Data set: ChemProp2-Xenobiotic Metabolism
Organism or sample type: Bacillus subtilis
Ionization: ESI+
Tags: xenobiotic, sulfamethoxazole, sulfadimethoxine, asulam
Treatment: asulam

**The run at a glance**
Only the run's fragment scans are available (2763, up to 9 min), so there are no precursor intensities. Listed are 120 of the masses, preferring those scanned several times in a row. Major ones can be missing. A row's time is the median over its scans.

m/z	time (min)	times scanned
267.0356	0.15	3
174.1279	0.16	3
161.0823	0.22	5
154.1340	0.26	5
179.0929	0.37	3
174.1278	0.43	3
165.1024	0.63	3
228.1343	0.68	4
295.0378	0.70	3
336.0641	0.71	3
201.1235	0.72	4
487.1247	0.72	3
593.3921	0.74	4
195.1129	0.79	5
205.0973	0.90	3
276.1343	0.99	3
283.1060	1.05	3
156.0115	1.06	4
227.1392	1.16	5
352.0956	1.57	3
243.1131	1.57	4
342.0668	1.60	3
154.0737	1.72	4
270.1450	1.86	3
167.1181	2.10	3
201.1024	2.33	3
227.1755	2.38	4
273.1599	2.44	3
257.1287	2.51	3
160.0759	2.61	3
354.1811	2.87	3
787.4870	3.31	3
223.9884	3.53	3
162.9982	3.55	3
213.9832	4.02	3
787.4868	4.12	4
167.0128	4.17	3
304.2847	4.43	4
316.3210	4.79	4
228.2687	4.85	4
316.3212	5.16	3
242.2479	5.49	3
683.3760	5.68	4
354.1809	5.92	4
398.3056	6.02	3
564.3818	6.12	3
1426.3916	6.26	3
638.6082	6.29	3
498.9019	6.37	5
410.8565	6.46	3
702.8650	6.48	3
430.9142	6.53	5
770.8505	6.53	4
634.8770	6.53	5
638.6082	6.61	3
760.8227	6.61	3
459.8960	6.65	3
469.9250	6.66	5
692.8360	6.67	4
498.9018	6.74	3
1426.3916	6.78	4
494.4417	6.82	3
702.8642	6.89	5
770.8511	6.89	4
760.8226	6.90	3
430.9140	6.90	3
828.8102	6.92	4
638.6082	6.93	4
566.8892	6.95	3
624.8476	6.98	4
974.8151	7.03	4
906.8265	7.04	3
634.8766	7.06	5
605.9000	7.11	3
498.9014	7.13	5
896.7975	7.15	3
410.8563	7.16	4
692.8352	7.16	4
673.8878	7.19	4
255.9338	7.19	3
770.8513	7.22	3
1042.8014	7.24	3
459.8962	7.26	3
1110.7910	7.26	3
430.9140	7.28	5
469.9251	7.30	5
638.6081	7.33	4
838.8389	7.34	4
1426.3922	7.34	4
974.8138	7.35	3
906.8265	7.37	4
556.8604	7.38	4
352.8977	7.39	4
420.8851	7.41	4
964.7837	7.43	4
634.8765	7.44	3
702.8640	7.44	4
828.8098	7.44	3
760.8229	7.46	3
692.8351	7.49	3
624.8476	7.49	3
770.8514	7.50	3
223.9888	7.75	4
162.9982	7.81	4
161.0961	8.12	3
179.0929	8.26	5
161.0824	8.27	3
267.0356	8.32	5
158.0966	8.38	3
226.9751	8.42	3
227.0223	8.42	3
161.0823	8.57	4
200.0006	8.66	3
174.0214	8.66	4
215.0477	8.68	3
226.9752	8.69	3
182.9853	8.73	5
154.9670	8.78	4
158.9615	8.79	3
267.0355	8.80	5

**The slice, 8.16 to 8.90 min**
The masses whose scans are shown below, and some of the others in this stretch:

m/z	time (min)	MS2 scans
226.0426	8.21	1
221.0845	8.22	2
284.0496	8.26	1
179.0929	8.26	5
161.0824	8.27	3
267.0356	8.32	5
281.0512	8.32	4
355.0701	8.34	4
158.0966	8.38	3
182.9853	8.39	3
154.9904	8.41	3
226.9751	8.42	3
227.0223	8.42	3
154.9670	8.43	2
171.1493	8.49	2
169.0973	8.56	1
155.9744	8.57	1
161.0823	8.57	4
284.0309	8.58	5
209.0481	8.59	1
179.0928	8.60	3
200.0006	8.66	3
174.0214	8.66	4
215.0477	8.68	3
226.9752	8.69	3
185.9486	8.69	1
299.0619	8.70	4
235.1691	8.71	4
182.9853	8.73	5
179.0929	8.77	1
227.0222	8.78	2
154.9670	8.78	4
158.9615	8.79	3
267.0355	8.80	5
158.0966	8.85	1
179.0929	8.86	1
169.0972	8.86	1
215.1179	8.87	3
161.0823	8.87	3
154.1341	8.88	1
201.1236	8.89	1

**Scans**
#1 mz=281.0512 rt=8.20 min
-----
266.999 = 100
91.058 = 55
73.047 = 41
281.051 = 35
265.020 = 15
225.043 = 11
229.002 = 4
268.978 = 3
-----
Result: Reads as siloxane background ion. Estimated probability 0.95.

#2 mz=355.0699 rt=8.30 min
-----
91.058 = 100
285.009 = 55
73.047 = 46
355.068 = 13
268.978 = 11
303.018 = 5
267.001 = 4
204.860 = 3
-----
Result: Reads as siloxane background ion. Estimated probability 0.95.

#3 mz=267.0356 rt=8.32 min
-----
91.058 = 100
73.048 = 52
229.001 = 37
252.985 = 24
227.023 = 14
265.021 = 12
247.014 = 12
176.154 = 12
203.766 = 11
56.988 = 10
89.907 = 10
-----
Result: Reads as metal adduct ion. A better scan would help confirm this. Estimated probability 0.95.

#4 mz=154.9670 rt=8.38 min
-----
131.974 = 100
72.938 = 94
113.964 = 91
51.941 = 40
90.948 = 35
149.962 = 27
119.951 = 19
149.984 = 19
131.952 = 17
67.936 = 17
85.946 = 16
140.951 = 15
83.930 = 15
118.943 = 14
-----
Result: Reads as inorganic or metal-containing ion. Estimated probability 0.80.

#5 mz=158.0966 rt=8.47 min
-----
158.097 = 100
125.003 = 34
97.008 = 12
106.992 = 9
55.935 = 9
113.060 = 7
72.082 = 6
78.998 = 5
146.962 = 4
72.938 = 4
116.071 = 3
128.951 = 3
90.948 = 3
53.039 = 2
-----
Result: Formula: undetermined. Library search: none.

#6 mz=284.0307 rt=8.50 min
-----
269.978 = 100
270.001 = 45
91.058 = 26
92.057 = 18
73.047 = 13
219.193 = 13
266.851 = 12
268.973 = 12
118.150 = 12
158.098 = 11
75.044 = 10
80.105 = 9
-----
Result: Reads as inorganic or metal-containing ion. A better scan would help confirm this. Estimated probability 0.74.

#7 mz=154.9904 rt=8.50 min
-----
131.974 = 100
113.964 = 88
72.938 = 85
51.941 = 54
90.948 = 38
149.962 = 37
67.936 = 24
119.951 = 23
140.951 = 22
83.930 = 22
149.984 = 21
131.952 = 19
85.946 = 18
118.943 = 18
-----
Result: Reads as inorganic or metal-containing ion. Estimated probability 0.80.

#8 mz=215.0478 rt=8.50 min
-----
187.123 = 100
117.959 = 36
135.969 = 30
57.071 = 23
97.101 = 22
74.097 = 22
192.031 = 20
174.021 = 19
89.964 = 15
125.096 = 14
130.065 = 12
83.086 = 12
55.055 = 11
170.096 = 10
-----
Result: Fragments with one fitting formula: 83.086 C6H11+. Formula: undetermined. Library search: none.

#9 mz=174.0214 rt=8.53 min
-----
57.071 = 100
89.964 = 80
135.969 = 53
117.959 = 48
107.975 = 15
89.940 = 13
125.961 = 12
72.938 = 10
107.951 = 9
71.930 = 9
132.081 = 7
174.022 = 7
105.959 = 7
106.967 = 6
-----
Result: Reads as inorganic or metal-containing ion. Estimated probability 0.80.

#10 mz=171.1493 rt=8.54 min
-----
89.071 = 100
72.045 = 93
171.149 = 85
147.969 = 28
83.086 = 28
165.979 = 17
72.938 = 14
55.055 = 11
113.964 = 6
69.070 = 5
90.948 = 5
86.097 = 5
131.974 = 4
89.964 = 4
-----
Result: Tentatively 3-Cyclohexyl-1,1-dimethylurea, CN(C)C(=O)NC1CCCCC1 (C9H18N2O, [M+H]+). Estimated probability 0.57.
Peak assignments:
- 55.055 = C4H7+
- 69.070 = C5H9+
- 72.045 = C3H6NO+ (loss of C6H13N)
- 83.086 = C6H11+ (loss of C3H8N2O)
- 86.097 = C5H12N+ (loss of C4H7NO)
- 89.071 = C3H9N2O+ (loss of C6H10)
- 171.149 = precursor
Structure candidates for C9H18N2O [M+H]+, most likely first:
- 3-Cyclohexyl-1,1-dimethylurea, CN(C)C(=O)NC1CCCCC1 0.57
- none of these 0.43

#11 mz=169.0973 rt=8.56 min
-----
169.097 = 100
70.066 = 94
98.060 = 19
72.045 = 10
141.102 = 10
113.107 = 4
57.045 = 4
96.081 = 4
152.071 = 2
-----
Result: Likely formula C8H12N2O2 ([M+H]+, ion C8H13N2O2+). Estimated probability 0.87. Likely class: Carboxylic acids and derivatives.
Peak assignments:
- 57.045 = C2H5N2+
- 70.066 = C4H8N+ (loss of C4H5NO2)
- 72.045 = C3H6NO+ (loss of C5H7NO)
- 96.081 = C6H10N+ (loss of C2H3NO2)
- 98.060 = C5H8NO+ (loss of C3H5NO)
- 113.107 = C6H13N2+ (loss of C2O2)
- 141.102 = C7H13N2O+ (loss of CO)
- 169.097 = precursor
Structure candidates for C8H12N2O2 [M+H]+, most likely first:
- Cyclo(-Ala-Pro), CC1N=C(O)C2CCCN2C1=O 0.56
- none of these 0.44

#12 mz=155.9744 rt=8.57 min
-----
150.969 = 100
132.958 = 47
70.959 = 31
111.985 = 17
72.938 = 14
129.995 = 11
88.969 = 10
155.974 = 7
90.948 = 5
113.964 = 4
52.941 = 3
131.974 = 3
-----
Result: Reads as inorganic or metal-containing ion. Estimated probability 0.80.

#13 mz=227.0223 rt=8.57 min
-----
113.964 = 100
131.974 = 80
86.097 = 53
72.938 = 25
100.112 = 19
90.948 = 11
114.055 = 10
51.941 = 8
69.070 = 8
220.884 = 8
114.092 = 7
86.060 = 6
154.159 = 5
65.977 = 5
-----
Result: Reads as inorganic or metal-containing ion. A better scan would help confirm this. Estimated probability 0.78.

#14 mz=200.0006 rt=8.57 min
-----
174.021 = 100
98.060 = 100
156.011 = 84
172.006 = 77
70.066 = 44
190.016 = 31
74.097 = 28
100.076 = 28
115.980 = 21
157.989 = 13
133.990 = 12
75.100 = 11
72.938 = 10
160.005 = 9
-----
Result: Probably not a sample metabolite as such: iron adduct ion, FeC6H10NO3+. Estimated probability 0.94.

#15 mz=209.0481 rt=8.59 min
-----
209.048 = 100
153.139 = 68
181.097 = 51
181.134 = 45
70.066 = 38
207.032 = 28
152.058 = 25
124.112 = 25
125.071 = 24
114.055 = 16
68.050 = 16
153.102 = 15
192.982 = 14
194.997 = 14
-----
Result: Reads as siloxane background ion. A better scan would help confirm this. Estimated probability 0.93.

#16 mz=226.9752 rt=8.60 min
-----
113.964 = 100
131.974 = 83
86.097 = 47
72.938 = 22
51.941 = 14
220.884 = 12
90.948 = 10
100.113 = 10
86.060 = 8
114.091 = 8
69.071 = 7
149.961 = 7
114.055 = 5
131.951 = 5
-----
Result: Reads as inorganic or metal-containing ion. A better scan would help confirm this. Estimated probability 0.77.

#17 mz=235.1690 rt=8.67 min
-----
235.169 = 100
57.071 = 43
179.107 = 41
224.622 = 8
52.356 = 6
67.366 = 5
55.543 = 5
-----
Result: Tentatively 3,5-Ditert-butyl-4-hydroxybenzaldehyde, CC(C)(C)c1cc(C=O)cc(C(C)(C)C)c1O (C15H22O2, [M+H]+). Estimated probability 0.59.
Peak assignments:
- 57.071 = C4H9+
- 179.107 = C11H15O2+ (loss of C4H8)
- 235.169 = precursor
Structure candidates for C15H22O2 [M+H]+, most likely first:
- 3,5-Ditert-butyl-4-hydroxybenzaldehyde, CC(C)(C)c1cc(C=O)cc(C(C)(C)C)c1O 0.59
- 3,5-Di-tert-butylsalicylaldehyde, CC(C)(C)c1cc(C=O)c(O)c(C(C)(C)C)c1 0.06
- none of these 0.35

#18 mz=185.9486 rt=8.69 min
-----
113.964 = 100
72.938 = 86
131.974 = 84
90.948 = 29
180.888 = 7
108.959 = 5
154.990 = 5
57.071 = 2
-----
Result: Reads as inorganic or metal-containing ion. Estimated probability 0.80.

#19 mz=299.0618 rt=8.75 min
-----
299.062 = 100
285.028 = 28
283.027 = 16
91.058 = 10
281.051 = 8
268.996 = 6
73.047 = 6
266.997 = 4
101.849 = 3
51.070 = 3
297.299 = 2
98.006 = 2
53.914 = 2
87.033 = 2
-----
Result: Reads as metal adduct ion. Estimated probability 0.52.

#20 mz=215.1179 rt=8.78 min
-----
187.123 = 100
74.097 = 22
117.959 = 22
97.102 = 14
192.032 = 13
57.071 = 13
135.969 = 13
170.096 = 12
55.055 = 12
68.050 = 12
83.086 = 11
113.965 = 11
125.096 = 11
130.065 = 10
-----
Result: Best ion formula, uncertain: C13H15N2O+. Another ion of the same compound would help confirm this. Estimated probability 0.76.
Peak assignments:
- 55.055 = C4H7+
- 57.071 = C4H9+
- 68.050 = C4H6N+
- 83.086 = C6H11+
- 130.065 = C9H8N+ (loss of C4H7NO)
- 170.096 = C12H12N+ (loss of CH3NO)
- 187.123 = C12H15N2+ (loss of CO)

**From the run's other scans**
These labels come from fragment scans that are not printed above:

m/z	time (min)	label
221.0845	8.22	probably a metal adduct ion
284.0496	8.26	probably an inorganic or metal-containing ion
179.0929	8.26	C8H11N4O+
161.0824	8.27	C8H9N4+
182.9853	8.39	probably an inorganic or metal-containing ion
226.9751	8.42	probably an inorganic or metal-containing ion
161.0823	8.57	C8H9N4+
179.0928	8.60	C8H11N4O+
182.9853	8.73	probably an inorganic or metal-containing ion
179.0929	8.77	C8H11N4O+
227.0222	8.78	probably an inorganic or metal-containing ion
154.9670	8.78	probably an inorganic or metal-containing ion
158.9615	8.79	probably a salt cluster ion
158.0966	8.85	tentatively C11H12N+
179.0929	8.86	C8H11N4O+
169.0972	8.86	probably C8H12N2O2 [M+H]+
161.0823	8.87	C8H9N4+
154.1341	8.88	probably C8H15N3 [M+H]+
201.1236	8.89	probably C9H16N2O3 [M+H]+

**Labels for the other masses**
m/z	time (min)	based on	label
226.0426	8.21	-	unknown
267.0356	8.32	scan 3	probably a metal adduct ion
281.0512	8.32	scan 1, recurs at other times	probably a siloxane background ion (perhaps background, or a peak's tail)
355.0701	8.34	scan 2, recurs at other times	probably a siloxane background ion (perhaps background, or a peak's tail)
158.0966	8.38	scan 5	unknown
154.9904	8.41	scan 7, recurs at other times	probably an inorganic or metal-containing ion (perhaps background, or a peak's tail)
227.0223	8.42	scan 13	probably an inorganic or metal-containing ion
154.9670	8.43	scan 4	probably an inorganic or metal-containing ion
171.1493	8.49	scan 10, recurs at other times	tentatively 3-Cyclohexyl-1,1-dimethylurea, C9H18N2O [M+H]+ (perhaps background, or a peak's tail)
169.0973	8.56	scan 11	probably C8H12N2O2 [M+H]+
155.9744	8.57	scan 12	probably an inorganic or metal-containing ion
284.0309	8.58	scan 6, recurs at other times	probably an inorganic or metal-containing ion (perhaps background, or a peak's tail)
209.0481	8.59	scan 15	probably a siloxane background ion
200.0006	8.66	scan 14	probably an iron adduct ion
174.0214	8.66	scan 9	probably an inorganic or metal-containing ion
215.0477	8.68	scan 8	unknown
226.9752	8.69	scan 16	probably an inorganic or metal-containing ion
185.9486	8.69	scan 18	probably an inorganic or metal-containing ion
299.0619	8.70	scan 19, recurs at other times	probably a metal adduct ion (perhaps background, or a peak's tail)
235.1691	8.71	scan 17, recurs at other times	tentatively 3,5-Ditert-butyl-4-hydroxybenzaldehyde, C15H22O2 [M+H]+, usually a lab contaminant (perhaps background, or a peak's tail)
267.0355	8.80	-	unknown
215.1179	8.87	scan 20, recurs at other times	tentatively C13H15N2O+ (perhaps background, or a peak's tail)